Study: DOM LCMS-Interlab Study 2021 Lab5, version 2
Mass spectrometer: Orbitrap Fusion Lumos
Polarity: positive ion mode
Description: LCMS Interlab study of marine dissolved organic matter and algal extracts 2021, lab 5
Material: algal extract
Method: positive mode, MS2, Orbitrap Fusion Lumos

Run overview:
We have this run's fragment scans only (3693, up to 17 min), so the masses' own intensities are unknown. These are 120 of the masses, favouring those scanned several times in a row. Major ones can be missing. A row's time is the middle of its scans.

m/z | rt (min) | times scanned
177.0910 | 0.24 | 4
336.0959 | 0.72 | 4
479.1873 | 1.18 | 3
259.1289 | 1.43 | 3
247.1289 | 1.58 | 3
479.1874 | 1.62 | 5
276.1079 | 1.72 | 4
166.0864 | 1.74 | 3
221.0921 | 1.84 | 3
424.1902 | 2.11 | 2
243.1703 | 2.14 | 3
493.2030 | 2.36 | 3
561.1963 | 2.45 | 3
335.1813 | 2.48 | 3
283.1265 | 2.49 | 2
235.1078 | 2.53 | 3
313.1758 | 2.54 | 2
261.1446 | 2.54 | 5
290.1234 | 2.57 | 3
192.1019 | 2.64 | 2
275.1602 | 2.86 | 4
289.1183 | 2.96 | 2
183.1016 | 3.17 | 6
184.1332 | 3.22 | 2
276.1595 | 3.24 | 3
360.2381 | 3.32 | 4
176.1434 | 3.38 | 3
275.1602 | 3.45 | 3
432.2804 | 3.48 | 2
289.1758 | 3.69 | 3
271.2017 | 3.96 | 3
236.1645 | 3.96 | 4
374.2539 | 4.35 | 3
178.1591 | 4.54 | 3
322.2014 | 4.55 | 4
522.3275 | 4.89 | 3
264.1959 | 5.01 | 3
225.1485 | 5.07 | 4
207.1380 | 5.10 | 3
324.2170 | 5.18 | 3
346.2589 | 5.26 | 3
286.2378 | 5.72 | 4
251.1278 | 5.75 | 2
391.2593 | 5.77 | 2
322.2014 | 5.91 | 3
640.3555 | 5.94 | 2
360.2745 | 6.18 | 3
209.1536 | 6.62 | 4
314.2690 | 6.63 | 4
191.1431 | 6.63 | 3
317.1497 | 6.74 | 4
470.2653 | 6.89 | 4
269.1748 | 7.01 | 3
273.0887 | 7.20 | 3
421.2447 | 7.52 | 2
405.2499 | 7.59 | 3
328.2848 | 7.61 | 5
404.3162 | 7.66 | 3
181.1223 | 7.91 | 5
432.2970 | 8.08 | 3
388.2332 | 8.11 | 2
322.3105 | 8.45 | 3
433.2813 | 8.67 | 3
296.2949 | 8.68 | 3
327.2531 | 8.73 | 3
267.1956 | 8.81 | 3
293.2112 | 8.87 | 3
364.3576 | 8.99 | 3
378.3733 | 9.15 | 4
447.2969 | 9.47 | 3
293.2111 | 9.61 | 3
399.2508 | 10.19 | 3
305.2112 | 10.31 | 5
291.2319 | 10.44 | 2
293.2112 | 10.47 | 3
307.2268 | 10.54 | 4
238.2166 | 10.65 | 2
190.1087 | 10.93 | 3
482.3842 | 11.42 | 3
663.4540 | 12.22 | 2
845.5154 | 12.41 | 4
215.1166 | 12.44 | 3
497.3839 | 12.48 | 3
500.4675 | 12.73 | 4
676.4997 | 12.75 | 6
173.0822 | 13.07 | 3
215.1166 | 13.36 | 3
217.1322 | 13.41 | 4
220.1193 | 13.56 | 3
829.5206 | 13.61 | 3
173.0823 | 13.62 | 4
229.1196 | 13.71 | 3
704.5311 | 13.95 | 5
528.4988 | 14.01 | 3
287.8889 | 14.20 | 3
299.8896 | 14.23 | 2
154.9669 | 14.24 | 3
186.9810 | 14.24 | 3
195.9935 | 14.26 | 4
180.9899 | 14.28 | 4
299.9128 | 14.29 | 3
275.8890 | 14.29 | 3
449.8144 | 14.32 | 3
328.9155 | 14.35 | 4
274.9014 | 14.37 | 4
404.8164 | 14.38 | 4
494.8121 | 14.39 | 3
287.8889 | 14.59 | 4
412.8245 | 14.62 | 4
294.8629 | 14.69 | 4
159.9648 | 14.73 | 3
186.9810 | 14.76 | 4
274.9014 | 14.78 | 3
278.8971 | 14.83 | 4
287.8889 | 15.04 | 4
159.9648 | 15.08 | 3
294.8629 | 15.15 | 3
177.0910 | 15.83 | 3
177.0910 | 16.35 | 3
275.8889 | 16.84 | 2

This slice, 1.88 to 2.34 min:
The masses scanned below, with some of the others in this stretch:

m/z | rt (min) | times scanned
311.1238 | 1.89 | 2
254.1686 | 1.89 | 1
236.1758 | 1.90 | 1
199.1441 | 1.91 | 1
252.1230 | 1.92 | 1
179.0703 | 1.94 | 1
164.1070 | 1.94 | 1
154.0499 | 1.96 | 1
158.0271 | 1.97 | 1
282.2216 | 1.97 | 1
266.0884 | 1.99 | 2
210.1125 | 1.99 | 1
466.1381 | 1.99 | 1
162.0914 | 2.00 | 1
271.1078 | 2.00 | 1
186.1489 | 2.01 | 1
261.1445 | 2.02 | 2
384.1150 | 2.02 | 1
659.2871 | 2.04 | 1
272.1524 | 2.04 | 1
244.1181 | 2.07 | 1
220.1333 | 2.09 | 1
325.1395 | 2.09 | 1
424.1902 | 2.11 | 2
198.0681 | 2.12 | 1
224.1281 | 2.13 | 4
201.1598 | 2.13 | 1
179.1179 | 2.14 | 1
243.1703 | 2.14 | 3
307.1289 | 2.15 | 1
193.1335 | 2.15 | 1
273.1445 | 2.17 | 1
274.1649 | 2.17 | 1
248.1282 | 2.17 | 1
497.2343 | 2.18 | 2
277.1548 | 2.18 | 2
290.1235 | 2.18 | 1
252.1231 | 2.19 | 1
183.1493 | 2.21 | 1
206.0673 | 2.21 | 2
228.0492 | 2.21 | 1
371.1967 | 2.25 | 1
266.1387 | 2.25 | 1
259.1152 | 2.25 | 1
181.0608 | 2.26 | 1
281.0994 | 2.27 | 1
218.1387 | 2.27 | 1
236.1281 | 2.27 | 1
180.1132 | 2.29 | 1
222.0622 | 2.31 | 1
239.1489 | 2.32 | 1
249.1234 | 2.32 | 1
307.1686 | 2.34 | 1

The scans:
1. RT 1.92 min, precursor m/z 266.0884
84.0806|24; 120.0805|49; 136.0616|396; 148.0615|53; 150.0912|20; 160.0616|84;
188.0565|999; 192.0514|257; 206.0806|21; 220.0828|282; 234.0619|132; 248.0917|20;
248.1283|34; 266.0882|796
Ion C10H12N5O4+, likely [M+H]+ of C10H11N5O4; structure open. Confidence 0.96. Class: Carboxylic acids and derivatives.
Peak assignments:
- 120.0805 = C8H10N+
- 136.0616 = C5H6N5+
- 148.0615 = C6H6N5+
- 160.0616 = C7H6N5+
- 188.0565 = C8H6N5O+ (loss of C2H6O3)
- 192.0514 = C7H6N5O2+ (loss of C3H6O2)
- 220.0828 = C9H10N5O2+ (loss of CH2O2)
- 234.0619 = C9H8N5O3+ (loss of CH4O)
- 266.0882 = C10H12N5O4+ (precursor)
Possible structures for C10H11N5O4 [M+H]+ (probability):
- COC(=O)CC(Nc1ncnc2nc[nH]c12)C(=O)O (in silico) 10%
- 2-(7H-purin-6-ylamino)pentanedioic acid, O=C(O)CCC(Nc1ncnc2nc[nH]c12)C(=O)O 4%
- none of these 86%

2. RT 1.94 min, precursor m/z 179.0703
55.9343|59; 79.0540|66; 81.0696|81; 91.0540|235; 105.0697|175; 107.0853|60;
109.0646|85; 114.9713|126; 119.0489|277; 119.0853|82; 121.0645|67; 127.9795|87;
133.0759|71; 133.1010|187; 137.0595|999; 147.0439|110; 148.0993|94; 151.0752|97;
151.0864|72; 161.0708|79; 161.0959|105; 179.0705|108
Composition C10H11O3+; not identified further. Confidence 1.00.
Peak assignments:
- 79.0540 = C6H7+
- 81.0696 = C6H9+ (loss of C4H2O3)
- 91.0540 = C7H7+ (loss of C3H4O3)
- 105.0697 = C8H9+ (loss of C2H2O3)
- 107.0853 = C8H11+ (loss of C2O3)
- 109.0646 = C7H9O+ (loss of C3H2O2)
- 119.0489 = C8H7O+ (loss of C2H4O2)
- 121.0645 = C8H9O+ (loss of C2H2O2)
- 137.0595 = C8H9O2+ (loss of C2H2O)
- 147.0439 = C9H7O2+ (loss of CH4O)
- 151.0752 = C9H11O2+ (loss of CO)
- 179.0705 = C10H11O3+ (precursor)
Possible structures for C10H12O4 [M+H-H2O]+ (probability):
- 4Hydroxy3MEthoxyPhenylPropionic acid, COc1cc(CCC(=O)O)ccc1O 27%
- COc1ccc(CCC(=O)O)cc1O 9%
- none of these 64%

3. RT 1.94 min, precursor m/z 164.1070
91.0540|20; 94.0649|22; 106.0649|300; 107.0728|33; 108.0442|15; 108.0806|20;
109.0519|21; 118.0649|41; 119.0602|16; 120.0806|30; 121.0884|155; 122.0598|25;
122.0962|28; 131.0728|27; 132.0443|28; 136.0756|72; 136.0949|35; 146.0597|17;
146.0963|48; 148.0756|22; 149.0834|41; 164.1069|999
Composition C10H14NO+; not identified further. Confidence 0.99.
Peak assignments:
- 91.0540 = C7H7+ (loss of C3H7NO)
- 94.0649 = C6H8N+ (loss of C4H6O)
- 106.0649 = C7H8N+ (loss of C3H6O)
- 107.0728 = C7H9N+•
- 108.0442 = C6H6NO+ (loss of C4H8)
- 108.0806 = C7H10N+ (loss of C3H4O)
- 118.0649 = C8H8N+ (loss of C2H6O)
- 120.0806 = C8H10N+ (loss of C2H4O)
- 121.0884 = C8H11N+•
- 122.0598 = C7H8NO+ (loss of C3H6)
- 122.0962 = C8H12N+ (loss of C2H2O)
- 136.0756 = C8H10NO+ (loss of C2H4)
- 146.0963 = C10H12N+ (loss of H2O)
- 148.0756 = C9H10NO+ (loss of CH4)
- 149.0834 = C9H11NO+•
- 164.1069 = C10H14NO+ (precursor)

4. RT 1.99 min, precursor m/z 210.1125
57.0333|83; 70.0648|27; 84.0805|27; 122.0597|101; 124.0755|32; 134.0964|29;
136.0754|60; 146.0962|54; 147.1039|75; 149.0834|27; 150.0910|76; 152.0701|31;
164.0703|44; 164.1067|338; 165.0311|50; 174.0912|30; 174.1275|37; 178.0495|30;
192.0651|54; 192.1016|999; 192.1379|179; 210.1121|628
Ion C11H16NO3+, likely [M+H]+ of C11H15NO3; structure open. Confidence 0.91.
Peak assignments:
- 57.0333 = C3H5O+
- 122.0597 = C7H8NO+ (loss of C4H8O2)
- 136.0754 = C8H10NO+ (loss of C3H6O2)
- 146.0962 = C10H12N+ (loss of CH2O2 + H2O)
- 150.0910 = C9H12NO+ (loss of C2H4O2)
- 164.0703 = C9H10NO2+ (loss of C2H6O)
- 164.1067 = C10H14NO+ (loss of CH2O2)
- 192.1016 = C11H14NO2+ (loss of H2O)
- 210.1121 = C11H16NO3+ (precursor)

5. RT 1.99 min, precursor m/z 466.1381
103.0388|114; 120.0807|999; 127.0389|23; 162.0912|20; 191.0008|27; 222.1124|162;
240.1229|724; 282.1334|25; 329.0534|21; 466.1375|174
Tentative composition C18H28NO11S+. Confidence 0.65.
Peak assignments:
- 103.0388 = C4H7O3+
- 120.0807 = C8H10N+
- 222.1124 = C12H16NO3+
- 240.1229 = C12H18NO4+
- 466.1375 = C18H28NO11S+ (precursor)

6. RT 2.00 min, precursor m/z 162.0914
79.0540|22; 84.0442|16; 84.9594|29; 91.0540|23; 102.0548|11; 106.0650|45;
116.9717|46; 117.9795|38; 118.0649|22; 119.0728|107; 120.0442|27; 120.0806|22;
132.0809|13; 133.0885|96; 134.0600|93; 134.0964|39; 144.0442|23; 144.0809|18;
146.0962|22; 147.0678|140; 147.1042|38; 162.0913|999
Composition C10H12NO+; not identified further. Confidence 0.99.
Peak assignments:
- 79.0540 = C6H7+ (loss of C4H5NO)
- 84.0442 = C4H6NO+ (loss of C6H6)
- 91.0540 = C7H7+ (loss of C3H5NO)
- 106.0650 = C7H8N+ (loss of C3H4O)
- 118.0649 = C8H8N+ (loss of C2H4O)
- 119.0728 = C8H9N+•
- 120.0442 = C7H6NO+ (loss of C3H6)
- 120.0806 = C8H10N+ (loss of C2H2O)
- 132.0809 = C9H10N+ (loss of CH2O)
- 134.0600 = C8H8NO+ (loss of C2H4)
- 134.0964 = C9H12N+ (loss of CO)
- 144.0809 = C10H10N+ (loss of H2O)
- 147.0678 = C9H9NO+•
- 162.0913 = C10H12NO+ (precursor)

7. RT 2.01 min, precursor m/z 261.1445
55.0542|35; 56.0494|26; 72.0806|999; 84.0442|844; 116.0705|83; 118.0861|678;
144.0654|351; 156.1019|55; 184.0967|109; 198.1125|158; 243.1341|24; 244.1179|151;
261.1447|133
Ion C11H21N2O5+, likely [M+H]+ of C11H20N2O5; structure open. Confidence 0.98. Class: Carboxylic acids and derivatives.
Peak assignments:
- 72.0806 = C4H10N+
- 84.0442 = C4H6NO+
- 116.0705 = C5H10NO2+
- 118.0861 = C5H12NO2+
- 144.0654 = C6H10NO3+
- 156.1019 = C8H14NO2+
- 184.0967 = C9H14NO3+ (loss of C2H7NO2)
- 198.1125 = C10H16NO3+ (loss of CH5NO2)
- 244.1179 = C11H18NO5+ (loss of NH3)
- 261.1447 = C11H21N2O5+ (precursor)
Possible structures for C11H20N2O5 [M+H]+ (probability):
- COC(=O)C(N)CCC(=O)NC(C(=O)O)C(C)C (in silico) 12%
- none of these 88%

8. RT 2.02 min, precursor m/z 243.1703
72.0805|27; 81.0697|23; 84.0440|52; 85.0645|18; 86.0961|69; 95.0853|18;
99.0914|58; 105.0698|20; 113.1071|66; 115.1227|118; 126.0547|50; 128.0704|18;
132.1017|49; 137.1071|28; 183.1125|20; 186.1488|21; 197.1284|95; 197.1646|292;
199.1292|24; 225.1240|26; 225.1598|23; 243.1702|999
Ion C12H23N2O3+, likely [M+H]+ of C12H22N2O3; structure open. Confidence 0.83.
Peak assignments:
- 72.0805 = C4H10N+
- 81.0697 = C6H9+
- 84.0440 = C4H6NO+
- 85.0645 = C5H9O+
- 86.0961 = C5H12N+
- 95.0853 = C7H11+
- 99.0914 = C5H11N2+
- 105.0698 = C8H9+
- 113.1071 = C6H13N2+
- 115.1227 = C6H15N2+
- 126.0547 = C6H8NO2+
- 128.0704 = C6H10NO2+
- 132.1017 = C6H14NO2+
- 137.1071 = C8H13N2+
- 183.1125 = C9H15N2O2+ (loss of C3H8O)
- 186.1488 = C10H20NO2+ (loss of C2H3NO)
- 197.1284 = C10H17N2O2+ (loss of C2H6O)
- 197.1646 = C11H21N2O+ (loss of CH2O2)
- 225.1598 = C12H21N2O2+ (loss of H2O)
- 243.1702 = C12H23N2O3+ (precursor)

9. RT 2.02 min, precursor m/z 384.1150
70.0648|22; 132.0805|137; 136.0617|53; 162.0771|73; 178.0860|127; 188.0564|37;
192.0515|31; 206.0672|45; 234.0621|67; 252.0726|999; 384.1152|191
Neutral formula C14H17N5O8 ([M+H]+); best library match S-N6-succinyladenosine, SMILES O=C(O)CC(Nc1ncnc2c1ncn2C1OC(CO)C(O)C1O)C(=O)O. Belongs to Nucleosides, nucleotides, and analogues > Purine nucleosides.
Peak assignments:
- 136.0617 = C5H6N5+ protonated adenine
- 162.0771 = C7H8N5+
- 188.0564 = C8H6N5O+
- 192.0515 = C7H6N5O2+
- 206.0672 = C8H8N5O2+
- 234.0621 = C9H8N5O3+
- 252.0726 = C9H10N5O4+ from *n1cnc2c(NC(CC(=O)O)C(=O)O)ncnc21
- 384.1152 = C14H18N5O8+ (precursor)

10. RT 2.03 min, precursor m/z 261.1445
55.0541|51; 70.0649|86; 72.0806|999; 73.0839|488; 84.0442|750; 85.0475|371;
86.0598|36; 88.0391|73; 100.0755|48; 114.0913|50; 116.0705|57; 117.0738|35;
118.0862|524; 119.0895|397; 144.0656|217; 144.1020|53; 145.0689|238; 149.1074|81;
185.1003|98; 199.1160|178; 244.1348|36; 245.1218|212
Ion C11H21N2O5+, likely [M+H]+ of C11H20N2O5; structure open. Confidence 0.84. Class: Carboxylic acids and derivatives.
Peak assignments:
- 55.0541 = C4H7+
- 70.0649 = C4H8N+
- 72.0806 = C4H10N+
- 84.0442 = C4H6NO+
- 88.0391 = C3H6NO2+
- 100.0755 = C5H10NO+
- 114.0913 = C6H12NO+
- 116.0705 = C5H10NO2+
- 118.0862 = C5H12NO2+
- 144.0656 = C6H10NO3+
- 144.1020 = C7H14NO2+
- 149.1074 = C9H13N2+

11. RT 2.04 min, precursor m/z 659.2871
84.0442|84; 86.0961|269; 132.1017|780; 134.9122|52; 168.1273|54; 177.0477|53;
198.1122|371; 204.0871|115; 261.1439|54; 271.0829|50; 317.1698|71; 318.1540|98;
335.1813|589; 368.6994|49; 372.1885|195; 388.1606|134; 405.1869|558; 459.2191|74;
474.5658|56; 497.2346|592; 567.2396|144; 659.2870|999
Neutral losses: C12H20O10 to 335.1813. By mass alone: 132.1017 C6H14NO2+, 86.0961 C5H12N+, 84.0442 C4H6NO+. Commonly read as 86.0961 (leucine or isoleucine immonium), though other structures fit.

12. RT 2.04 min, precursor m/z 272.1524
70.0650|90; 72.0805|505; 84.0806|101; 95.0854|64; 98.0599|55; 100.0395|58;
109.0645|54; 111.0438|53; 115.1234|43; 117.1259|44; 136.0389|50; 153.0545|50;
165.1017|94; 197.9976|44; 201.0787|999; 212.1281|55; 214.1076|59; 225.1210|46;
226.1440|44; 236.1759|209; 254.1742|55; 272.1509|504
Ion C13H23ClN3O+, likely [M+H]+ of C13H22ClN3O; structure open. Confidence 0.70.
Peak assignments:
- 70.0650 = C4H8N+
- 72.0805 = C4H10N+
- 84.0806 = C5H10N+
- 95.0854 = C7H11+
- 98.0599 = C5H8NO+
- 109.0645 = C7H9O+
- 115.1234 = C6H15N2+
- 165.1017 = C9H13N2O+
- 201.0787 = C9H14ClN2O+ (loss of C4H9N)
- 236.1759 = C13H22N3O+ (loss of HCl)
- 272.1509 = C13H23ClN3O+ (precursor)

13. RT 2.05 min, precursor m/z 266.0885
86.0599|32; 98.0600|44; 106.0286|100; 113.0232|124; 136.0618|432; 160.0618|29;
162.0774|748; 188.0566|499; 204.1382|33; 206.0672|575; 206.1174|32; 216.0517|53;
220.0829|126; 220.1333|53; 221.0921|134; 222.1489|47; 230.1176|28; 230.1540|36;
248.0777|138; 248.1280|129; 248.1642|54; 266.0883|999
Ion C10H12N5O4+, likely [M+H]+ of C10H11N5O4; structure open. Confidence 0.87. Class: Carboxylic acids and derivatives.
Peak assignments:
- 86.0599 = C4H8NO+
- 98.0600 = C5H8NO+
- 106.0286 = C6H4NO+
- 113.0232 = C5H5O3+
- 136.0618 = C5H6N5+
- 162.0774 = C7H8N5+
- 188.0566 = C8H6N5O+ (loss of C2H6O3)
- 206.0672 = C8H8N5O2+ (loss of C2H4O2)
- 216.0517 = C9H6N5O2+
- 220.0829 = C9H10N5O2+ (loss of CH2O2)
- 248.0777 = C10H10N5O3+ (loss of H2O)
- 266.0883 = C10H12N5O4+ (precursor)

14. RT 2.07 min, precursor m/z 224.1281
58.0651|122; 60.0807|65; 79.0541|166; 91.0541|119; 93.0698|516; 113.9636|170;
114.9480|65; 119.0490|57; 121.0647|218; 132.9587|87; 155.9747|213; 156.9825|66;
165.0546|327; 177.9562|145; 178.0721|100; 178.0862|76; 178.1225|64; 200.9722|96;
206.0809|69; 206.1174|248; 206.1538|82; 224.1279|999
Composition C12H18NO3+; not identified further. Confidence 1.00.
Peak assignments:
- 58.0651 = C3H8N+
- 60.0807 = C3H10N+
- 79.0541 = C6H7+
- 91.0541 = C7H7+
- 93.0698 = C7H9+
- 119.0490 = C8H7O+
- 121.0647 = C8H9O+
- 165.0546 = C9H9O3+ (loss of C3H9N)
- 178.0862 = C10H12NO2+ (loss of C2H6O)
- 178.1225 = C11H16NO+ (loss of CH2O2)
- 206.1174 = C12H16NO2+ (loss of H2O)
- 224.1279 = C12H18NO3+ (precursor)

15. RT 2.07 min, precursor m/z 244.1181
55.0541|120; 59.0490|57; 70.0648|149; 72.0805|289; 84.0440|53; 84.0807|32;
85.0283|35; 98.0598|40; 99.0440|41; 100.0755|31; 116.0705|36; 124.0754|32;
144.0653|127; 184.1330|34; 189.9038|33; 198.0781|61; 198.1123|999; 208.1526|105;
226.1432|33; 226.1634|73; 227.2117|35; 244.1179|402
Appears at about the same time as scan 7, and together they fit one molecule, C11H20N2O5, as [M+H]+ there and [M+H-NH3]+ here. The ion is then C11H18NO5+.
Peak assignments:
- 55.0541 = C4H7+
- 59.0490 = C3H7O+
- 70.0648 = C4H8N+
- 72.0805 = C4H10N+
- 84.0440 = C4H6NO+
- 98.0598 = C5H8NO+
- 99.0440 = C5H7O2+
- 144.0653 = C6H10NO3+
- 198.1123 = C10H16NO3+ (loss of CH2O2)
- 244.1179 = C11H18NO5+ (precursor)

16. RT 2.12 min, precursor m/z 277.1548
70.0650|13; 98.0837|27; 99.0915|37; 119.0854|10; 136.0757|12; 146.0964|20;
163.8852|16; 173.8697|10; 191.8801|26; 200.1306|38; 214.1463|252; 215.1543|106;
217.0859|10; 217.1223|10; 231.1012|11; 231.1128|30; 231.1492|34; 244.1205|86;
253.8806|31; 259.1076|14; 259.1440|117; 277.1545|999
Composition C15H21N2O3+; not identified further. Confidence 0.99.
Peak assignments:
- 70.0650 = C4H8N+
- 99.0915 = C5H11N2+
- 119.0854 = C9H11+
- 136.0757 = C8H10NO+
- 146.0964 = C10H12N+
- 200.1306 = C13H16N2+•
- 214.1463 = C14H18N2+•
- 215.1543 = C14H19N2+ (loss of CH2O3)
- 217.0859 = C13H13O3+ (loss of C2H8N2)
- 217.1223 = C14H17O2+ (loss of CH4N2O)
- 231.1012 = C14H15O3+ (loss of CH6N2)
- 231.1128 = C13H15N2O2+ (loss of C2H6O)
- 231.1492 = C14H19N2O+ (loss of CH2O2)
- 244.1205 = C14H16N2O2+•
- 259.1440 = C15H19N2O2+ (loss of H2O)
- 277.1545 = C15H21N2O3+ (precursor)

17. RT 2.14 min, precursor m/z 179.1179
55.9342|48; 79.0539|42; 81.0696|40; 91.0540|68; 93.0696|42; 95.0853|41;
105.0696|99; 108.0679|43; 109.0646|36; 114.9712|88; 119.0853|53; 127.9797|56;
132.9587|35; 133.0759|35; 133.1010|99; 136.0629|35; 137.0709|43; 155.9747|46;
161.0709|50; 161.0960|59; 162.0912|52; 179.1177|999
Composition C10H15N2O+; not identified further. Confidence 0.99.
Peak assignments:
- 79.0539 = C6H7+
- 81.0696 = C6H9+ (loss of C4H6N2O)
- 91.0540 = C7H7+ (loss of C3H8N2O)
- 93.0696 = C7H9+ (loss of C3H6N2O)
- 95.0853 = C7H11+ (loss of C3H4N2O)
- 105.0696 = C8H9+ (loss of C2H6N2O)
- 108.0679 = C6H8N2+•
- 109.0646 = C7H9O+ (loss of C3H6N2)
- 119.0853 = C9H11+ (loss of CH4N2O)
- 133.0759 = C8H9N2+ (loss of C2H6O)
- 136.0629 = C7H8N2O+•
- 137.0709 = C7H9N2O+ (loss of C3H6)
- 162.0912 = C10H12NO+ (loss of NH3)
- 179.1177 = C10H15N2O+ (precursor)

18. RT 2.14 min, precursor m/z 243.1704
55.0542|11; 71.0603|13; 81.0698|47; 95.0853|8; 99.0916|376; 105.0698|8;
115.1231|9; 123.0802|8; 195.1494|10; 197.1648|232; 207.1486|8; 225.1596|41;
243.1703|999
Composition C12H23N2O3+; not identified further. Confidence 0.91.
Peak assignments:
- 81.0698 = C6H9+
- 99.0916 = C5H11N2+
- 197.1648 = C11H21N2O+ (loss of CH2O2)
- 225.1596 = C12H21N2O2+ (loss of H2O)
- 243.1703 = C12H23N2O3+ (precursor)

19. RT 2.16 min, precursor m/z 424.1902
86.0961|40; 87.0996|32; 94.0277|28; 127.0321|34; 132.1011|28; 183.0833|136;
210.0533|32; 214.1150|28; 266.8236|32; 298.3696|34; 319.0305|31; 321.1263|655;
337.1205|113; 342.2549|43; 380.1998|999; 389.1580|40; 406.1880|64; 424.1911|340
Composition C20H30N3O5S+; not identified further. Confidence 0.98. Class: Lactams.
Peak assignments:
- 86.0961 = C5H12N+
- 183.0833 = C10H15OS+
- 321.1263 = C16H21N2O3S+
- 337.1205 = C16H21N2O4S+ (loss of C4H9NO)
- 380.1998 = C19H30N3O3S+ (loss of CO2)
- 424.1911 = C20H30N3O5S+ (precursor)

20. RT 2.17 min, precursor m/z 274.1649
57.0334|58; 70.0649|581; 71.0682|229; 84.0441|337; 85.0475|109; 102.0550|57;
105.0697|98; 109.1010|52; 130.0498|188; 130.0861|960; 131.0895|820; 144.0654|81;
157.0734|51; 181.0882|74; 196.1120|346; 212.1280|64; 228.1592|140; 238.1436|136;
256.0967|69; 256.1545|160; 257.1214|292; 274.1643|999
Ion C13H24NO5+, likely [M+H]+ of C13H23NO5; structure open. Confidence 0.96. Class: Carboxylic acids and derivatives.
Peak assignments:
- 57.0334 = C3H5O+
- 70.0649 = C4H8N+
- 84.0441 = C4H6NO+
- 102.0550 = C4H8NO2+
- 105.0697 = C8H9+
- 109.1010 = C8H13+
- 130.0498 = C5H8NO3+
- 130.0861 = C6H12NO2+
- 144.0654 = C6H10NO3+
- 212.1280 = C11H18NO3+ (loss of C2H6O2)
- 228.1592 = C12H22NO3+ (loss of CH2O2)
- 238.1436 = C13H20NO3+ (loss of 2 H2O)
- 256.1545 = C13H22NO4+ (loss of H2O)
- 274.1643 = C13H24NO5+ (precursor)

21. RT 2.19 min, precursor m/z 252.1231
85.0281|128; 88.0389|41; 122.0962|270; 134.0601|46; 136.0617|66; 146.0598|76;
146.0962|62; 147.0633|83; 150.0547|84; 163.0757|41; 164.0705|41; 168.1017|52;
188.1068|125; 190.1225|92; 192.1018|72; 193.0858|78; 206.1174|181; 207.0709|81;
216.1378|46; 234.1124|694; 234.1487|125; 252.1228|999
Ion C13H18NO4+, likely [M+H]+ of C13H17NO4; structure open. Confidence 0.92.
Peak assignments:
- 85.0281 = C4H5O2+
- 88.0389 = C3H6NO2+
- 122.0962 = C8H12N+
- 134.0601 = C8H8NO+
- 146.0598 = C9H8NO+
- 146.0962 = C10H12N+
- 150.0547 = C8H8NO2+
- 163.0757 = C10H11O2+ (loss of C3H7NO2)
- 164.0705 = C9H10NO2+ (loss of C4H8O2)
- 168.1017 = C9H14NO2+ (loss of C4H4O2)
- 188.1068 = C12H14NO+ (loss of CH2O2 + H2O)
- 190.1225 = C12H16NO+ (loss of CH2O3)
- 192.1018 = C11H14NO2+ (loss of C2H4O2)
- 193.0858 = C11H13O3+ (loss of C2H5NO)
- 206.1174 = C12H16NO2+ (loss of CH2O2)
- 234.1124 = C13H16NO3+ (loss of H2O)
- 252.1228 = C13H18NO4+ (precursor)

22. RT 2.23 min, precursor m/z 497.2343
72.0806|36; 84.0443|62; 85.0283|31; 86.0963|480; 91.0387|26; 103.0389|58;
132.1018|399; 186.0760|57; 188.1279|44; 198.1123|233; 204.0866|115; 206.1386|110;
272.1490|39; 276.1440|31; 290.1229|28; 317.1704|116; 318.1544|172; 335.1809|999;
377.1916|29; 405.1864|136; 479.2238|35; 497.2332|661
Ion C20H37N2O12+, likely [M+H]+ of C20H36N2O12; structure open. Confidence 0.87.
Peak assignments:
- 84.0443 = C4H6NO+
- 86.0963 = C5H12N+
- 103.0389 = C4H7O3+
- 132.1018 = C6H14NO2+
- 186.0760 = C8H12NO4+
- 188.1279 = C9H18NO3+
- 198.1123 = C10H16NO3+
- 204.0866 = C8H14NO5+
- 206.1386 = C9H20NO4+
- 317.1704 = C14H25N2O6+
- 318.1544 = C14H24NO7+
- 335.1809 = C14H27N2O7+
- 405.1864 = C17H29N2O9+ (loss of C3H8O3)
- 497.2332 = C20H37N2O12+ (precursor)

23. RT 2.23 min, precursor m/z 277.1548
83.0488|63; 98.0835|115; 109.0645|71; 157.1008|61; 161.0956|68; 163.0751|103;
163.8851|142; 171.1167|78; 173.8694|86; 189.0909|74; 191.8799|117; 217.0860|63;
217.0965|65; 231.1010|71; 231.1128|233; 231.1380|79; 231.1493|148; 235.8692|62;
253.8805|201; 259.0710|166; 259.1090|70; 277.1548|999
Tentative composition C15H21N2O3+. Confidence 0.60.
Peak assignments:
- 83.0488 = C5H7O+
- 109.0645 = C7H9O+
- 157.1008 = C12H13+
- 161.0956 = C11H13O+
- 163.0751 = C10H11O2+
- 171.1167 = C13H15+
- 189.0909 = C12H13O2+ (loss of C3H8N2O)
- 217.0860 = C13H13O3+ (loss of C2H8N2)
- 217.0965 = C12H13N2O2+ (loss of C3H8O)
- 231.1010 = C14H15O3+ (loss of CH6N2)
- 231.1128 = C13H15N2O2+ (loss of C2H6O)
- 231.1493 = C14H19N2O+ (loss of CH2O2)
- 277.1548 = C15H21N2O3+ (precursor)

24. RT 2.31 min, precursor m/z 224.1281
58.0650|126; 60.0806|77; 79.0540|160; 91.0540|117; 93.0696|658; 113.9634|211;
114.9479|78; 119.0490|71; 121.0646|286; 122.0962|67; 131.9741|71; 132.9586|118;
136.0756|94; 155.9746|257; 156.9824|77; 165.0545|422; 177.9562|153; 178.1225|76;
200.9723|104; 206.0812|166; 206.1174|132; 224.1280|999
Composition C12H18NO3+; not identified further. Confidence 0.99.
Peak assignments:
- 58.0650 = C3H8N+
- 60.0806 = C3H10N+
- 79.0540 = C6H7+
- 91.0540 = C7H7+
- 93.0696 = C7H9+
- 119.0490 = C8H7O+
- 121.0646 = C8H9O+
- 122.0962 = C8H12N+
- 136.0756 = C8H10NO+ (loss of C4H8O2)
- 165.0545 = C9H9O3+ (loss of C3H9N)
- 178.1225 = C11H16NO+ (loss of CH2O2)
- 206.1174 = C12H16NO2+ (loss of H2O)
- 224.1280 = C12H18NO3+ (precursor)

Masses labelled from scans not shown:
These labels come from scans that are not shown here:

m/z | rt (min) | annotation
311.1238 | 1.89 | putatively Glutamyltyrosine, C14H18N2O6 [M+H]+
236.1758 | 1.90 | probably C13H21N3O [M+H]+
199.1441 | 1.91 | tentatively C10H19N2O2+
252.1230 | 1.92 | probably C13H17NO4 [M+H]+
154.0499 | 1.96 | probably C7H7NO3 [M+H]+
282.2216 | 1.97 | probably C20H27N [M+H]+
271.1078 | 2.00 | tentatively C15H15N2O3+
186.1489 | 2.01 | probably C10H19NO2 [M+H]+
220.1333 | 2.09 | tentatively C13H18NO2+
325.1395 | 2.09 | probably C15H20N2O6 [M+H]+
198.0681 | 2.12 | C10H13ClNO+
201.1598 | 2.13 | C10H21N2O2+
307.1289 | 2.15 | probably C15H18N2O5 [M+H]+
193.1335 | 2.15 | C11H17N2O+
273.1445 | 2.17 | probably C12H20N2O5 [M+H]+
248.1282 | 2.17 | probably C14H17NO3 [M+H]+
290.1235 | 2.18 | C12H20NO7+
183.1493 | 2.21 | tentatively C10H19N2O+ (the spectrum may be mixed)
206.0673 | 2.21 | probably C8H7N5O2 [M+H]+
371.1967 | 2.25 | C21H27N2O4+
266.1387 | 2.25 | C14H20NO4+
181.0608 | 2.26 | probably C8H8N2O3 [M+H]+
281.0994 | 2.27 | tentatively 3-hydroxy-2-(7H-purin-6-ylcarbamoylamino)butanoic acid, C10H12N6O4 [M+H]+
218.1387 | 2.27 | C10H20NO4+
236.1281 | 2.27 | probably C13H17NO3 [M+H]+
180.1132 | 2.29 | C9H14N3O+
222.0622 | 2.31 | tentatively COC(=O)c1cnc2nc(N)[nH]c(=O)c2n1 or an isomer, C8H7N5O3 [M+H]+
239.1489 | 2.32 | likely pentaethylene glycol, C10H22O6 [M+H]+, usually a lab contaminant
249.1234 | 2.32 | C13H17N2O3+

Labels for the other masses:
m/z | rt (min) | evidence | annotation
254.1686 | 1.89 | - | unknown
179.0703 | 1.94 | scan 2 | C10H11O3+
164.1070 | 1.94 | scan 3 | C10H14NO+
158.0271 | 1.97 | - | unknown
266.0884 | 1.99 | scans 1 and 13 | probably C10H11N5O4 [M+H]+
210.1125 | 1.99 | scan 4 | probably C11H15NO3 [M+H]+
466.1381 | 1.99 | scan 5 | tentatively C18H28NO11S+
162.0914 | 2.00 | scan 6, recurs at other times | C10H12NO+ (perhaps background, or a peak's tail)
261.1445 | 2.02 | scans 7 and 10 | probably C11H20N2O5 [M+H]+
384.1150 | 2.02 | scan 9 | putatively S-N6-succinyladenosine, C14H17N5O8 [M+H]+
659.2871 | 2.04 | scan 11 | unknown
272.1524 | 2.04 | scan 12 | probably C13H22ClN3O [M+H]+
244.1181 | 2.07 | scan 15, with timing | probably [M+H-NH3]+ of the molecule that gives 261.1445 (C11H20N2O5)
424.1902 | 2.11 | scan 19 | C20H30N3O5S+
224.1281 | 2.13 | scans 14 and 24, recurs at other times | C12H18NO3+ (perhaps background, or a peak's tail)
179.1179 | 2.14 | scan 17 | C10H15N2O+
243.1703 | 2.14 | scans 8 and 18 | probably C12H22N2O3 [M+H]+
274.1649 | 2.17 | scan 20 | probably C13H23NO5 [M+H]+
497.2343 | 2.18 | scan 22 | probably C20H36N2O12 [M+H]+
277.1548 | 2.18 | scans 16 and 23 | C15H21N2O3+
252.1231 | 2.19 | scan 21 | probably C13H17NO4 [M+H]+
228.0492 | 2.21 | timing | probably [M+Na]+ of the molecule that gives 206.0673 (C8H7N5O2)
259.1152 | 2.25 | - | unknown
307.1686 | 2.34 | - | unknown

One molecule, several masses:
- At 2.02 min, 2 masses probably come from one molecule, C11H20N2O5: 261.1445 [M+H]+ and 244.1181 [M+H-NH3]+.
- At 2.21 min, 2 masses probably come from one molecule, C8H7N5O2: 206.0673 [M+H]+ and 228.0492 [M+Na]+.